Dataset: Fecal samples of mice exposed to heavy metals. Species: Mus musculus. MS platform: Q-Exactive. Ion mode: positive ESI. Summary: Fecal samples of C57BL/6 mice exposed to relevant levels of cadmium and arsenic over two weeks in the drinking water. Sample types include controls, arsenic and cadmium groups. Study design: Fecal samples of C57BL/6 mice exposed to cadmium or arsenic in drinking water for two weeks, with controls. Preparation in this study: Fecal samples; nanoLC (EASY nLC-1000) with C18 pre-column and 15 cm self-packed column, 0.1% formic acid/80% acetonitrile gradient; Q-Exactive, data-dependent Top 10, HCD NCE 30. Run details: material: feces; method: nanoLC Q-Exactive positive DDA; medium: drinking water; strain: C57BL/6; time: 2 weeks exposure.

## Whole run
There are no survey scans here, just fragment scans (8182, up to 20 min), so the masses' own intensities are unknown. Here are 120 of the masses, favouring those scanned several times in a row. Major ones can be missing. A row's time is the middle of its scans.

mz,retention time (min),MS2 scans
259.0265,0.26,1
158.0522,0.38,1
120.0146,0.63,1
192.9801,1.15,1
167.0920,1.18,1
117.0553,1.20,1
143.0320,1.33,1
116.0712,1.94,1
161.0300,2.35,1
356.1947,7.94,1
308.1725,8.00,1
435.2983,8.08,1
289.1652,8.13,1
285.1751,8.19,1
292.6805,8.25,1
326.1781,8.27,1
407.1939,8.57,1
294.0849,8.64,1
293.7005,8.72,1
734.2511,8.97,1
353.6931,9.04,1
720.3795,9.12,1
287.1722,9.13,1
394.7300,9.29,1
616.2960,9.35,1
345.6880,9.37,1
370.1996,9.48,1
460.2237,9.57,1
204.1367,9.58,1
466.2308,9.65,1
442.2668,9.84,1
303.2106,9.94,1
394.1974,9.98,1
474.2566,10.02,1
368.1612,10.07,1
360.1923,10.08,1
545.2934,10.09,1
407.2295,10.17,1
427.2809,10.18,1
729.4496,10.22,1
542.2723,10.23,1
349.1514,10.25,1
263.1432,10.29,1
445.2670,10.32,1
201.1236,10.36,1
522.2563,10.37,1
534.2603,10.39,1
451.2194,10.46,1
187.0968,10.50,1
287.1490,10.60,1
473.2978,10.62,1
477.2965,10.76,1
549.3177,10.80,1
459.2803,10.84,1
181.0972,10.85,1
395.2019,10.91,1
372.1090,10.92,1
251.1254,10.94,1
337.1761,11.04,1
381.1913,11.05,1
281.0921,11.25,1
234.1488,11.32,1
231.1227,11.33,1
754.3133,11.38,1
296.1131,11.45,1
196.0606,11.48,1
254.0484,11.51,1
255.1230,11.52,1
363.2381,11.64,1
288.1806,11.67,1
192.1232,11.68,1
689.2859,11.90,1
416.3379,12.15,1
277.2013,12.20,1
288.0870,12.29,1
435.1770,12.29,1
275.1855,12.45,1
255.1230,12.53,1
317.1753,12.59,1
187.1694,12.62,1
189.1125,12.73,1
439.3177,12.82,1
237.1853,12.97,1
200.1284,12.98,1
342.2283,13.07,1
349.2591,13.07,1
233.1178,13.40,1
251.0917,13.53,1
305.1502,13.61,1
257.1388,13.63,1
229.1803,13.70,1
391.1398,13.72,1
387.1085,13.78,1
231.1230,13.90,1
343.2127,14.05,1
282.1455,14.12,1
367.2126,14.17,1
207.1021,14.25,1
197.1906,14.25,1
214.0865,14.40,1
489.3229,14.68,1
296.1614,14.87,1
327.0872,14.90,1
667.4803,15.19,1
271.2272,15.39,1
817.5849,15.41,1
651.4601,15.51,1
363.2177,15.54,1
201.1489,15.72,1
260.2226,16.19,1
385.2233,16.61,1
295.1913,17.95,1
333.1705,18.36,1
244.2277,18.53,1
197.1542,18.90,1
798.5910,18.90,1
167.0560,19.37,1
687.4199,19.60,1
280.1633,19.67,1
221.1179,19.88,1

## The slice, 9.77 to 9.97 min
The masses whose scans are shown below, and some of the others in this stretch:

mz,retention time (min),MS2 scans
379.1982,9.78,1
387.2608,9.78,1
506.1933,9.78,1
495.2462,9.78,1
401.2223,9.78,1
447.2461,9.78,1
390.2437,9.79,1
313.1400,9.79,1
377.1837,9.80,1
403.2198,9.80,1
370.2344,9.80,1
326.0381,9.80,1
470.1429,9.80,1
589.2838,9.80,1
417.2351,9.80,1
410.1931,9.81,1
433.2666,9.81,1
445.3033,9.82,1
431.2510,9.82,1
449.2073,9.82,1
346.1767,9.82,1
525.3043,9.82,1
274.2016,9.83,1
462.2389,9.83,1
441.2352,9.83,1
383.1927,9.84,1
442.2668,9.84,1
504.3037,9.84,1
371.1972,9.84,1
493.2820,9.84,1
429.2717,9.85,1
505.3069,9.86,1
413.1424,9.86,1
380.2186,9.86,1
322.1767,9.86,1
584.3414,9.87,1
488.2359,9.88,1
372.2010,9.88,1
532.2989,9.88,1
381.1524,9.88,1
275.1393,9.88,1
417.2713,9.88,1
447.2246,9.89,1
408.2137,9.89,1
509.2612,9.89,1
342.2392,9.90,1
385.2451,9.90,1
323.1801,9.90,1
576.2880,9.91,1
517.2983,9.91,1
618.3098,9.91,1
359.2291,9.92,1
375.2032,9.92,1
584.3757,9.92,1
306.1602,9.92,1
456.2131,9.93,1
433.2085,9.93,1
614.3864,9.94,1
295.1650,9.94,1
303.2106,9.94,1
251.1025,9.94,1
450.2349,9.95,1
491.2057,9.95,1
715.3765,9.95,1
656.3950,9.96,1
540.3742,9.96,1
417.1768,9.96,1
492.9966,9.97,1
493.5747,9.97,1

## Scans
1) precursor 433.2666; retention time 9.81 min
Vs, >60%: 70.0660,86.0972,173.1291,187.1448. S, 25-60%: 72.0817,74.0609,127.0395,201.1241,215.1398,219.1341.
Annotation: Ion C19H37N4O7+, likely [M+H]+ of C19H36N4O7; structure open.

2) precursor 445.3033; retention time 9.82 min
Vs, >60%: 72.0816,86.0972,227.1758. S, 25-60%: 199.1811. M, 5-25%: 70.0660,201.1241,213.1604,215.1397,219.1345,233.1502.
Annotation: Ion C21H41N4O6+, likely [M+H]+ of C21H40N4O6; structure open.

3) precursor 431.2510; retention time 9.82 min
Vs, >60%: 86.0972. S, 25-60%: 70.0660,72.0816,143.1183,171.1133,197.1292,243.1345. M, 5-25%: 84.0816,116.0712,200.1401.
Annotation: Ion C19H35N4O7+, likely [M+H]+ of C19H34N4O7; structure open. Likely class: Polypeptides.

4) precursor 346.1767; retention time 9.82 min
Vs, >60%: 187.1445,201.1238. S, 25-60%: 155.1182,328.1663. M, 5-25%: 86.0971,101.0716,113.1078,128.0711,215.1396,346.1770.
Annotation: Ion C18H24N3O4+, likely [M+H]+ of C18H23N3O4; structure open.
Possible structures for C18H23N3O4 [M+H]+ (probability):
  CC(=O)NC(CCCCNCC(=O)c1c[nH]c2ccccc12)C(=O)O (in silico) (0.13)
  other (0.87)

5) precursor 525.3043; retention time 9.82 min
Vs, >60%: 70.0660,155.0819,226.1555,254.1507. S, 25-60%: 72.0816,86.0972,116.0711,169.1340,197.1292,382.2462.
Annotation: Tentative composition C24H41N6O7+.

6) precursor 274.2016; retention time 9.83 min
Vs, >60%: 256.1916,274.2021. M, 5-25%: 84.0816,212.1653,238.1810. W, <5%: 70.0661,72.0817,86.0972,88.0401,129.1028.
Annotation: Ion C14H28NO4+, likely [M+H]+ of C14H27NO4; structure open.

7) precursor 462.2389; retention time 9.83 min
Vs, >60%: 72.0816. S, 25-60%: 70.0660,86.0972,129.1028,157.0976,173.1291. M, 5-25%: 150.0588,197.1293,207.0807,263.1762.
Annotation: By mass alone: 129.1028 C6H13N2O+, 86.0972 C5H12N+, 72.0816 C4H10N+, 70.0660 C4H8N+. Often a marker: 86.0972 (leucine or isoleucine immonium), 70.0660 (proline immonium); isomers are possible.

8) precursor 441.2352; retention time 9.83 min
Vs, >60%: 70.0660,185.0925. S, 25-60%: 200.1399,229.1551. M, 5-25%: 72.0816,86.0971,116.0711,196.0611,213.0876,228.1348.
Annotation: Ion C20H33N4O7+, likely [M+H]+ of C20H32N4O7; structure open. Likely class: Polypeptides.

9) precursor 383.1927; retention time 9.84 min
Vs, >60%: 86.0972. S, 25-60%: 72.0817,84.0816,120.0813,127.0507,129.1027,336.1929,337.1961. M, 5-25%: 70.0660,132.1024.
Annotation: By mass alone: 127.0507 C5H7N2O2+, 120.0813 C8H10N+, 86.0972 C5H12N+, 84.0816 C5H10N+, 72.0817 C4H10N+. Often a marker: 120.0813 (phenylalanine immonium), 86.0972 (leucine or isoleucine immonium), 84.0816 (lysine or pipecolate immonium); isomers are possible.

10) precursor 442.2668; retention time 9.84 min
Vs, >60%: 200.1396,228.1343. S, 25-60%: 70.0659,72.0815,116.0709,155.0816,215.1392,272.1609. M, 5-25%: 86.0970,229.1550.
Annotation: Ion C20H36N5O6+, likely [M+H]+ of C20H35N5O6; structure open.

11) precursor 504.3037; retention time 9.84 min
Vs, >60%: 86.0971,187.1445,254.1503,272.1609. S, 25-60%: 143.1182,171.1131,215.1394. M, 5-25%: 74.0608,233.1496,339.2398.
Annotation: Ion C22H42N5O8+, likely [M+H]+ of C22H41N5O8; structure open.

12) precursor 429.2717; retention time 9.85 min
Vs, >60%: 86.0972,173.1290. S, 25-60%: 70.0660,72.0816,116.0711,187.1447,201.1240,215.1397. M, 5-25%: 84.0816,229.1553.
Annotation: Composition C20H37N4O6+; not identified further.

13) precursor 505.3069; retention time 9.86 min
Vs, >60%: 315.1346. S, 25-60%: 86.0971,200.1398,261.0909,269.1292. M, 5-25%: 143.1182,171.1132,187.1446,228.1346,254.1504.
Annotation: Ion C22H42N5O8+, likely [M+H]+ of C22H41N5O8; structure open. The selected precursor is its M+1 isotope peak.

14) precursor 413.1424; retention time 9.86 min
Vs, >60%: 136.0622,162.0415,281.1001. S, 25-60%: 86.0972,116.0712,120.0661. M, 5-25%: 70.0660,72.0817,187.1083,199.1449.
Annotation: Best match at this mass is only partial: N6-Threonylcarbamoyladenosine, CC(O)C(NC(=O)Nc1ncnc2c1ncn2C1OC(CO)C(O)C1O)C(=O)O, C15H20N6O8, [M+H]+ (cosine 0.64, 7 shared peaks). Neutral losses: C5H8O4 to 281.1001. By mass alone: 120.0661 C4H10NO3+, 116.0712 C5H10NO2+, 86.0972 C5H12N+, 72.0817 C4H10N+, 70.0660 C4H8N+. Often a marker: 86.0972 (leucine or isoleucine immonium), 70.0660 (proline immonium); isomers are possible.

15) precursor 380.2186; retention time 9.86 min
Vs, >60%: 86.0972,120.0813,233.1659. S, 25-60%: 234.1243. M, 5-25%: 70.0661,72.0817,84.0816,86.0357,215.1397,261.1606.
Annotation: Ion C19H30N3O5+, likely [M+H]+ of C19H29N3O5; structure open. Likely class: Polypeptides.
Possible structures for C19H29N3O5 [M+H]+ (probability):
  Ile-Phe-Thr, CCC(C)C(N)C(=O)NC(Cc1ccccc1)C(=O)NC(C(=O)O)C(C)O (0.22)
  Leu-Phe-Thr, CC(C)CC(N)C(=O)NC(Cc1ccccc1)C(=O)NC(C(=O)O)C(C)O (0.19)
  other (0.59)

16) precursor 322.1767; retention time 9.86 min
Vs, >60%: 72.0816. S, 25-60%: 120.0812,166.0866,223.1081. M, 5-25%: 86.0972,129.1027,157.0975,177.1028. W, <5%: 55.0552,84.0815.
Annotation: Tentatively Val-Gly-Phe, CC(C)C(N)C(=O)NCC(=O)NC(Cc1ccccc1)C(=O)O or a related isomer (C16H23N3O4, [M+H]+). Likely class: Polypeptides.
Possible structures for C16H23N3O4 [M+H]+ (probability):
  Val-Gly-Phe, CC(C)C(N)C(=O)NCC(=O)NC(Cc1ccccc1)C(=O)O (0.39)
  other (0.61)

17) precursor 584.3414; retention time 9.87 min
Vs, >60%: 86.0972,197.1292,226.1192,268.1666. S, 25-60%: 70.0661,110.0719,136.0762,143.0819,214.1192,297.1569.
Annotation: Tentative composition C26H46N7O8+. The call may need more than this one scan.

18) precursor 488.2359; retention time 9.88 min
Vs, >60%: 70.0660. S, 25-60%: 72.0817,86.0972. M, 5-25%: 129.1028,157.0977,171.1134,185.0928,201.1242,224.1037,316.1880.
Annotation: Ion C20H34N5O9+, likely [M+H]+ of C20H33N5O9; structure open. Likely class: Polypeptides.

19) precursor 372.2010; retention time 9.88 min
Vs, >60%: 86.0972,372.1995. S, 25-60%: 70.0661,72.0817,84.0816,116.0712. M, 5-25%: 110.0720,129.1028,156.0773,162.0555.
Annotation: By mass alone: 116.0712 C5H10NO2+, 86.0972 C5H12N+, 84.0816 C5H10N+, 72.0817 C4H10N+, 70.0661 C4H8N+. Often a marker: 86.0972 (leucine or isoleucine immonium), 84.0816 (lysine or pipecolate immonium), 70.0661 (proline immonium); isomers are possible.

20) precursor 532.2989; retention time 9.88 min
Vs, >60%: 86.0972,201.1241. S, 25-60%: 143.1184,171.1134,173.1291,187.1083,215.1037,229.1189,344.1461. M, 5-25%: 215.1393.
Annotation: Ion C23H42N5O9+, likely [M+H]+ of C23H41N5O9; structure open.

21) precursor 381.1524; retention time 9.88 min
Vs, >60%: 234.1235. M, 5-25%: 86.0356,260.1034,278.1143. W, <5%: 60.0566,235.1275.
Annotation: Unassigned.

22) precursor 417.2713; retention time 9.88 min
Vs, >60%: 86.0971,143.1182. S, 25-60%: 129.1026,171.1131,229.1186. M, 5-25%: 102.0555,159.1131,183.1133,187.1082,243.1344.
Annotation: Tentative composition C19H37N4O6+.

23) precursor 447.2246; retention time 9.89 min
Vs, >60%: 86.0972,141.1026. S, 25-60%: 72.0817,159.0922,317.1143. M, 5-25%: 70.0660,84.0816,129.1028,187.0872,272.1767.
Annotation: Tentatively CCC(C)C(N)C(=O)NC(Cc1c[nH]c2ccccc12)C(=O)NC(CCC(=O)O)C(=O)O or a related isomer (C22H30N4O6, [M+H]+). Likely class: Polypeptides.
Possible structures for C22H30N4O6 [M+H]+ (probability):
  CCC(C)C(N)C(=O)NC(Cc1c[nH]c2ccccc12)C(=O)NC(CCC(=O)O)C(=O)O (0.17)
  CC(C)CC(N)C(=O)NC(Cc1c[nH]c2ccccc12)C(=O)NC(CCC(=O)O)C(=O)O (0.05)
  other (0.78)

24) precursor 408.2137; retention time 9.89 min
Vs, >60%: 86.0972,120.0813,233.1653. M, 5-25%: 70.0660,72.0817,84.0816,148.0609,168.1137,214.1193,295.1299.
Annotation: Ion C20H30N3O6+, likely [M+H]+ of C20H29N3O6; structure open. Likely class: Polypeptides.
Possible structures for C20H29N3O6 [M+H]+ (probability):
  Leu-Phe-Glu, CC(C)CC(N)C(=O)NC(Cc1ccccc1)C(=O)NC(CCC(=O)O)C(=O)O (0.28)
  Ile-Phe-Glu, CCC(C)C(N)C(=O)NC(Cc1ccccc1)C(=O)NC(CCC(=O)O)C(=O)O (0.17)
  other (0.55)

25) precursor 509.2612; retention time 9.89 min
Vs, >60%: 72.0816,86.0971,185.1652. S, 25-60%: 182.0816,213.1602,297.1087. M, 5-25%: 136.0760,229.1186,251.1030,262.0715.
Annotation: Ion C24H37N4O8+, likely [M+H]+ of C24H36N4O8; structure open. Likely class: Polypeptides.

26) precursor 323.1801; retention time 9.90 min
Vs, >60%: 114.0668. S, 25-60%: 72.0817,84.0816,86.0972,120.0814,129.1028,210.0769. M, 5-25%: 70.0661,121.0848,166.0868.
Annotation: Ion C16H24N3O4+, likely [M+H]+ of C16H23N3O4; structure open. The selected precursor is its M+1 isotope peak.

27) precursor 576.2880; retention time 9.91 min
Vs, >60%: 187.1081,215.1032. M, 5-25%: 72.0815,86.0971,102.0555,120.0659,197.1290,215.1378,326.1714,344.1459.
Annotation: Ion C24H42N5O11+, likely [M+H]+ of C24H41N5O11; structure open.
Possible structures for C24H41N5O11 [M+H]+ (probability):
  CC(C)CC(NC(=O)C(CCC(=O)O)NC(=O)C(NC(=O)C(N)CC(=O)O)C(C)C)C(=O)NC(C(=O)O)C(C)O (in silico) (0.11)
  other (0.89)

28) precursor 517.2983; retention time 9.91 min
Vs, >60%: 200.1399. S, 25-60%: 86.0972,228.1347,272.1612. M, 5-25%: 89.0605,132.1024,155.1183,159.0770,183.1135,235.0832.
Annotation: By mass alone: 159.0770 C6H11N2O3+, 89.0605 C4H9O2+, 86.0972 C5H12N+. Often a marker: 86.0972 (leucine or isoleucine immonium); isomers are possible.

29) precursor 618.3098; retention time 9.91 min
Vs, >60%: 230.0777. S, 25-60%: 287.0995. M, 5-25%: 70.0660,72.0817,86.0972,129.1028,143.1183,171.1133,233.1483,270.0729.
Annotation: By mass alone: 129.1028 C6H13N2O+, 86.0972 C5H12N+, 72.0817 C4H10N+, 70.0660 C4H8N+.

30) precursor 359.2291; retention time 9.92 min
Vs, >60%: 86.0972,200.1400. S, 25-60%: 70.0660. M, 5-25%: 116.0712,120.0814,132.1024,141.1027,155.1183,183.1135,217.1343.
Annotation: Tentatively Asn-Leu-Ile, CCC(C)C(NC(=O)C(CC(C)C)NC(=O)C(N)CC(N)=O)C(=O)O or a related isomer (C16H30N4O5, [M+H]+). Likely class: Polypeptides.

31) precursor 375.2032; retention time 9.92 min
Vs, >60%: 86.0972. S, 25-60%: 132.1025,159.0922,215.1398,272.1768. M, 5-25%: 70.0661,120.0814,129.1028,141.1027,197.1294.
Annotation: Tentative composition C19H27N4O4+. Another ion of the same compound would help confirm this.

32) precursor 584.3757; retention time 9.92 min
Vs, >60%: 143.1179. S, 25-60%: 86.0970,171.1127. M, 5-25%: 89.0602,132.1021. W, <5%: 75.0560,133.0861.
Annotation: By mass alone: 89.0602 C4H9O2+, 86.0970 C5H12N+. Often a marker: 86.0970 (leucine or isoleucine immonium); isomers are possible.

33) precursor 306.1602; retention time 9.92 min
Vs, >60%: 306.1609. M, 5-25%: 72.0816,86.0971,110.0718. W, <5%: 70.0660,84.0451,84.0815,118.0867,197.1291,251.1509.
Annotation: Tentative formulas, best first: C19H20N3O+ 0.64. If right, neutral C19H19N3O, [M+H]+. By mass alone: 110.0718 C5H8N3+, 86.0971 C5H12N+, 84.0815 C5H10N+, 84.0451 C4H6NO+, 72.0816 C4H10N+. Often a marker: 110.0718 (histidine immonium), 86.0971 (leucine or isoleucine immonium), 84.0451 (glutamate or glutamine fragment); isomers are possible.

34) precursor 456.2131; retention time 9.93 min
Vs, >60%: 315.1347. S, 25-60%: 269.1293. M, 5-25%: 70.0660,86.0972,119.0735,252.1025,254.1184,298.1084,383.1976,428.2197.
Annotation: Tentatively Renieramide, CC(C)CC1NC(=O)C(N)Cc2ccc(O)c(c2)Oc2ccc(cc2)CC(C(=O)O)NC1=O or a related isomer (C24H29N3O6, [M+H]+). Likely class: Carboxylic acids and derivatives.
Possible structures for C24H29N3O6 [M+H]+ (probability):
  Renieramide, CC(C)CC1NC(=O)C(N)Cc2ccc(O)c(c2)Oc2ccc(cc2)CC(C(=O)O)NC1=O (0.35)
  CCC(C)C1NC(=O)C(N)Cc2ccc(O)c(c2)Oc2ccc(cc2)CC(C(=O)O)NC1=O (in silico) (0.03)
  other (0.62)

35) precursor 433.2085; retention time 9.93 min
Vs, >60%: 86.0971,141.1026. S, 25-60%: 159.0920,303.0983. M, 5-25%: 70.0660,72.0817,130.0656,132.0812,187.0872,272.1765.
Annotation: Tentatively CCC(C)C(N)C(=O)NC(Cc1c[nH]c2ccccc12)C(=O)NC(CC(=O)O)C(=O)O or a related isomer (C21H28N4O6, [M+H]+). Likely class: Polypeptides.
Possible structures for C21H28N4O6 [M+H]+ (probability):
  CCC(C)C(N)C(=O)NC(Cc1c[nH]c2ccccc12)C(=O)NC(CC(=O)O)C(=O)O (0.18)
  CC(C)CC(N)C(=O)NC(Cc1c[nH]c2ccccc12)C(=O)NC(CC(=O)O)C(=O)O (0.17)
  other (0.65)

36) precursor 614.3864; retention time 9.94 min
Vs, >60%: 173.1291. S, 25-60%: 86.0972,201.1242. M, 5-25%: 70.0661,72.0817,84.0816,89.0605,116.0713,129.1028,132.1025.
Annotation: By mass alone: 129.1028 C6H13N2O+, 89.0605 C4H9O2+, 86.0972 C5H12N+, 72.0817 C4H10N+, 70.0661 C4H8N+. Often a marker: 86.0972 (leucine or isoleucine immonium), 70.0661 (proline immonium); isomers are possible.

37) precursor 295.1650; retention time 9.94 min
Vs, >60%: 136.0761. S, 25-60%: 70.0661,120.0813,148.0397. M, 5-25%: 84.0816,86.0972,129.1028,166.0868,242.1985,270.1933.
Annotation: [M+H]+ of C15H22N2O4; probably H-Tyr-Ile-OH, CCC(C)C(NC(=O)C(N)Cc1ccc(O)cc1)C(=O)O or a near isomer. Likely class: Carboxylic acids and derivatives.
Possible structures for C15H22N2O4 [M+H]+ (probability):
  H-Tyr-Ile-OH, CCC(C)C(NC(=O)C(N)Cc1ccc(O)cc1)C(=O)O (0.08)
  H-Tyr-Leu-OH, CC(C)CC(NC(=O)C(N)Cc1ccc(O)cc1)C(=O)O (0.08)
  other (0.84)

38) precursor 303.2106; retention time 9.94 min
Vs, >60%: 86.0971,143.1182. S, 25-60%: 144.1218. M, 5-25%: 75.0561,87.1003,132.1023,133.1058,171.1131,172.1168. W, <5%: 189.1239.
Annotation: By mass alone: 86.0971 C5H12N+, 75.0561 C2H7N2O+. Often a marker: 86.0971 (leucine or isoleucine immonium); isomers are possible.

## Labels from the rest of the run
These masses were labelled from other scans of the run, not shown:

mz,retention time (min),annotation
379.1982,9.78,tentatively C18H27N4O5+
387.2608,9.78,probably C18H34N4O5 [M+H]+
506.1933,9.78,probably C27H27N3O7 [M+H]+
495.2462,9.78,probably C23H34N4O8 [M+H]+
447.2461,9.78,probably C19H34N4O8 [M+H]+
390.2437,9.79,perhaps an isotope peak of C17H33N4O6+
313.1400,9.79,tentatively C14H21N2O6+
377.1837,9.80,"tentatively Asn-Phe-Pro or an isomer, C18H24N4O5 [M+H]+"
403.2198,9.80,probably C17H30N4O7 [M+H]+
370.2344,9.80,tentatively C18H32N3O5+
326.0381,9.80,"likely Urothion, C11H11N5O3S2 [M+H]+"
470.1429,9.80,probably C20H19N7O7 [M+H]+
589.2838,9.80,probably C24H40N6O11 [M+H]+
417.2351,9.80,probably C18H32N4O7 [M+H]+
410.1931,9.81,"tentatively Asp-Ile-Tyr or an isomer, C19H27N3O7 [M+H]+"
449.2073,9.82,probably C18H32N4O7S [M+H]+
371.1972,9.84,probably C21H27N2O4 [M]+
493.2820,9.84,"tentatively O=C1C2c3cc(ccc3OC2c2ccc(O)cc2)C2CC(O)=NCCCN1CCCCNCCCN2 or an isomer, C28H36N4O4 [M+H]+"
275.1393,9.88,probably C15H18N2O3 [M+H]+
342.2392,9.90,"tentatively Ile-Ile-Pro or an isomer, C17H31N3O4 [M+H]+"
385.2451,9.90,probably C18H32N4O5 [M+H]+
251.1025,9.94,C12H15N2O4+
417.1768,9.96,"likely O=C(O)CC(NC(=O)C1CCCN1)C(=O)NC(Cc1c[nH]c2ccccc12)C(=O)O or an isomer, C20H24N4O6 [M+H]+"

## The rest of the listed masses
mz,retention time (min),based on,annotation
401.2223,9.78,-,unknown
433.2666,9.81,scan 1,probably C19H36N4O7 [M+H]+
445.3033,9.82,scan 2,probably C21H40N4O6 [M+H]+
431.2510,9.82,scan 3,probably C19H34N4O7 [M+H]+
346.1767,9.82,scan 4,probably C18H23N3O4 [M+H]+
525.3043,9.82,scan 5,tentatively C24H41N6O7+
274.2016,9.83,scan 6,probably C14H27NO4 [M+H]+
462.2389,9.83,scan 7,unknown
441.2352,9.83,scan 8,probably C20H32N4O7 [M+H]+
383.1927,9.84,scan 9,unknown
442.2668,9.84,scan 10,probably C20H35N5O6 [M+H]+
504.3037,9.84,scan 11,probably C22H41N5O8 [M+H]+
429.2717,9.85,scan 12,C20H37N4O6+
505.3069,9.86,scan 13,perhaps an isotope peak of C22H42N5O8+
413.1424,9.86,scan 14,unknown
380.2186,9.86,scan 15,probably C19H29N3O5 [M+H]+
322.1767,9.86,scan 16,"tentatively Val-Gly-Phe or an isomer, C16H23N3O4 [M+H]+"
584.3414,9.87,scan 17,tentatively C26H46N7O8+
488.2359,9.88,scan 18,probably C20H33N5O9 [M+H]+
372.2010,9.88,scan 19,unknown
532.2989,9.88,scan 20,probably C23H41N5O9 [M+H]+
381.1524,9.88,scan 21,unknown
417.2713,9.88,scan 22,tentatively C19H37N4O6+
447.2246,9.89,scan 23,"tentatively CCC(C)C(N)C(=O)NC(Cc1c[nH]c2ccccc12)C(=O)NC(CCC(=O)O)C(=O)O or an isomer, C22H30N4O6 [M+H]+"
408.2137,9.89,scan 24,probably C20H29N3O6 [M+H]+
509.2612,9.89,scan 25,probably C24H36N4O8 [M+H]+
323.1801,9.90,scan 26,perhaps an isotope peak of C16H24N3O4+
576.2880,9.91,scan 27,probably C24H41N5O11 [M+H]+
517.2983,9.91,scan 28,unknown
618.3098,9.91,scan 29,unknown
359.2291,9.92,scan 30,"tentatively Asn-Leu-Ile or an isomer, C16H30N4O5 [M+H]+"
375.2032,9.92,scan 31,tentatively C19H27N4O4+
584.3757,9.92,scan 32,unknown
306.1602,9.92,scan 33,unknown
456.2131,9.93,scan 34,"tentatively Renieramide or an isomer, C24H29N3O6 [M+H]+"
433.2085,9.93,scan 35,"tentatively CCC(C)C(N)C(=O)NC(Cc1c[nH]c2ccccc12)C(=O)NC(CC(=O)O)C(=O)O or an isomer, C21H28N4O6 [M+H]+"
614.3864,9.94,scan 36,unknown
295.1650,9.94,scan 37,"likely H-Tyr-Ile-OH or an isomer, C15H22N2O4 [M+H]+"
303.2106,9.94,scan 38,unknown
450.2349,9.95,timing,probably [M+NH4]+ of the molecule that gives 433.2085 (C21H28N4O6)
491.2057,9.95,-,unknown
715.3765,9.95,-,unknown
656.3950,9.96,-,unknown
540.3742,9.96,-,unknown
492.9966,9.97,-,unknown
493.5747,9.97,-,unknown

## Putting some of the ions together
- At 9.93 min, 2 masses probably come from one molecule, tentatively CCC(C)C(N)C(=O)NC(Cc1c[nH]c2ccccc12)C(=O)NC(CC(=O)O)C(=O)O or an isomer (C21H28N4O6): 433.2085 [M+H]+ and 450.2349 [M+NH4]+.